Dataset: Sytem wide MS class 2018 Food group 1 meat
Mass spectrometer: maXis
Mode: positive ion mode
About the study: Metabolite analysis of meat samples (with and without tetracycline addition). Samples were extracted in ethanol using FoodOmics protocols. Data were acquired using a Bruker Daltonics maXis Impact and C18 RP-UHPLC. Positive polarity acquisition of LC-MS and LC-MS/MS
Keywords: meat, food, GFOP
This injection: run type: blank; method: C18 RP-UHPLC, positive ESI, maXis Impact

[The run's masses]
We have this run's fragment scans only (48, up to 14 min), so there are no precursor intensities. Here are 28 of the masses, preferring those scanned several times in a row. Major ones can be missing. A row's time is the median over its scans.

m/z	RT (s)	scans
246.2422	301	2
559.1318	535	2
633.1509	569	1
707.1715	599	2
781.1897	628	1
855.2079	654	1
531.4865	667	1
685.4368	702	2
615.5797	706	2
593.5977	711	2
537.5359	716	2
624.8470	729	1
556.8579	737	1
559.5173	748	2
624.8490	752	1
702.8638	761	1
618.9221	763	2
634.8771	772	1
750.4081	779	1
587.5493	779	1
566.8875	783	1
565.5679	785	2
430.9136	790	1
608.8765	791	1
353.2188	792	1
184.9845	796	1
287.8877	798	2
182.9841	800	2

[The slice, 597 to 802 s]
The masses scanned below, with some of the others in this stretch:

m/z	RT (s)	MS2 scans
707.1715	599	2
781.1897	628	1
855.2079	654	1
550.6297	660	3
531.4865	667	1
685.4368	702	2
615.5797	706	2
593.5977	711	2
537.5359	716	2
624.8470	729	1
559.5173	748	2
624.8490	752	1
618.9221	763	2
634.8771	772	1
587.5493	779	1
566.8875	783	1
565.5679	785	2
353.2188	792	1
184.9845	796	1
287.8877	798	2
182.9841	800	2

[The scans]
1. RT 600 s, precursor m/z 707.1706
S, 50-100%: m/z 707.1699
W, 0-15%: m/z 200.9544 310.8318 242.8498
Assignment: Reads as siloxane background ion. A better scan would help confirm this. Confidence 0.93.

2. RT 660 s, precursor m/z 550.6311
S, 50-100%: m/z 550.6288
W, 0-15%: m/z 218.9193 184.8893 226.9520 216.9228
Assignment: Reads as inorganic or metal-containing ion. Confidence 0.65.

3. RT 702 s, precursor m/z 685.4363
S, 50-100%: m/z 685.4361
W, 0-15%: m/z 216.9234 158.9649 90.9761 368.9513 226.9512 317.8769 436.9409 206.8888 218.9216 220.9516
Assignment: Ion formula C42H63NaO4P+; adduct and structure open. Another ion of the same compound would help confirm this.

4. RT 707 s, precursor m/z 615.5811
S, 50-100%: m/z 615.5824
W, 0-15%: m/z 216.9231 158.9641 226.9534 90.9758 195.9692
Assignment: Ion formula C38H76N2NaO2+; adduct and structure open. Another ion of the same compound would help confirm this.

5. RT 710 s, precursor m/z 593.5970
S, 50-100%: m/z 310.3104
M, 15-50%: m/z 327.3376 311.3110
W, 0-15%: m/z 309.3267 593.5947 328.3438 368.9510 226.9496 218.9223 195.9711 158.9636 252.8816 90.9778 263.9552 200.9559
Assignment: Tentatively CCCCCCCCCCCCCCCCCC(=O)NCCNC(=O)CCCCCCCCCCCCCCCCC or a related isomer (C38H76N2O2, [M+H]+). A better scan would help confirm this. Confidence 0.70.
Peak assignments: 593.5947 C38H77N2O2+ (precursor) | 327.3376 C20H43N2O+ | 310.3104 C20H40NO+ | 309.3267 C20H41N2+

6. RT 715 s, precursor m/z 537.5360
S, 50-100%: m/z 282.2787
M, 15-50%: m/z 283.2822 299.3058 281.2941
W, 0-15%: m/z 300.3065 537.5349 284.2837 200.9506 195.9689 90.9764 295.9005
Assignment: Tentatively N-[2-(hexadecanoylamino)ethyl]hexadecanamide, CCCCCCCCCCCCCCCC(=O)NCCNC(=O)CCCCCCCCCCCCCCC or a related isomer (C34H68N2O2, [M+H]+). Confidence 0.68.
Peak assignments: 537.5349 C34H69N2O2+ (precursor) | 299.3058 C18H39N2O+ | 282.2787 C18H36NO+ | 281.2941 C18H37N2+

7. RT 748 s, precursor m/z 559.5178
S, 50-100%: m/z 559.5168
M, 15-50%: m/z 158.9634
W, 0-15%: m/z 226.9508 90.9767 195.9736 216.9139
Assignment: Reads as inorganic or metal-containing ion. Confidence 0.65.

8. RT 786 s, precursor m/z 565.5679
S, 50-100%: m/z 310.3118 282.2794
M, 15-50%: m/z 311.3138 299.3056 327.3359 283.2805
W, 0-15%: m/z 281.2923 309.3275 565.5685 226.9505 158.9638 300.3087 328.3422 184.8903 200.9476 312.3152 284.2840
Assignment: Tentatively N-[2-(hexadecanoylamino)ethyl]octadecanamide, CCCCCCCCCCCCCCCCCC(=O)NCCNC(=O)CCCCCCCCCCCCCCC or a related isomer (C36H72N2O2, [M+H]+). Confidence 0.56.
Peak assignments: 565.5685 C36H73N2O2+ (precursor) | 327.3359 C20H43N2O+ | 310.3118 C20H40NO+ | 309.3275 C20H41N2+ | 299.3056 C18H39N2O+ | 282.2794 C18H36NO+

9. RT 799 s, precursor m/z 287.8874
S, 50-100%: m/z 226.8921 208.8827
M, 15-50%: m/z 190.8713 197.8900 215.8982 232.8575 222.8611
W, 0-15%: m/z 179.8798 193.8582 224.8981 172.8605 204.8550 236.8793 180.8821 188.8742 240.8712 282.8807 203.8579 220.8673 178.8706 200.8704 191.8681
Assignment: Reads as inorganic or metal-containing ion. Confidence 0.80.

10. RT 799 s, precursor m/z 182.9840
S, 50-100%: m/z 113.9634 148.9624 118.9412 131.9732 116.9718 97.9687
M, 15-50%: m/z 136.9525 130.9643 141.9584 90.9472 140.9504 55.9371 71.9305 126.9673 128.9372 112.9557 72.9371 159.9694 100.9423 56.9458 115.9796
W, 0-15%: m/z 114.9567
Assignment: Reads as inorganic or metal-containing ion. Confidence 0.80.

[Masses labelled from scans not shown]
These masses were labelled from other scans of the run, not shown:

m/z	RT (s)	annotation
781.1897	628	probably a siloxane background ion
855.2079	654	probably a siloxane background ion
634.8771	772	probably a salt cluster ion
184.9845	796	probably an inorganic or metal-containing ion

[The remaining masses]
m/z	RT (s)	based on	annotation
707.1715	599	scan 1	probably a siloxane background ion
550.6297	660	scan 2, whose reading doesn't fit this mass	not assigned
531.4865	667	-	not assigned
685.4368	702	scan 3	probably C42H63NaO4P+
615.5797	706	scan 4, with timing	probably [M+Na]+ of the molecule that gives 593.5977 (C38H76N2O2), usually a lab contaminant
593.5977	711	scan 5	tentatively CCCCCCCCCCCCCCCCCC(=O)NCCNC(=O)CCCCCCCCCCCCCCCCC or an isomer, C38H76N2O2 [M+H]+, usually a lab contaminant
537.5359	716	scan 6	tentatively N-[2-(hexadecanoylamino)ethyl]hexadecanamide or an isomer, C34H68N2O2 [M+H]+, usually a lab contaminant
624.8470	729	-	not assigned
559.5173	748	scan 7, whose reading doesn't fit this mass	not assigned
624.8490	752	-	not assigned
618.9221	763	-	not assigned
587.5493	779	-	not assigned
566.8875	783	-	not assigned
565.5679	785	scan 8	tentatively N-[2-(hexadecanoylamino)ethyl]octadecanamide or an isomer, C36H72N2O2 [M+H]+, usually a lab contaminant
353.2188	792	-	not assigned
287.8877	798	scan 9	probably an inorganic or metal-containing ion
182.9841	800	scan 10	probably an inorganic or metal-containing ion

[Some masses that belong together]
- At 711 s, 2 masses probably come from one molecule, tentatively CCCCCCCCCCCCCCCCCC(=O)NCCNC(=O)CCCCCCCCCCCCCCCCC or an isomer (C38H76N2O2), usually a lab contaminant: 593.5977 [M+H]+ and 615.5797 [M+Na]+.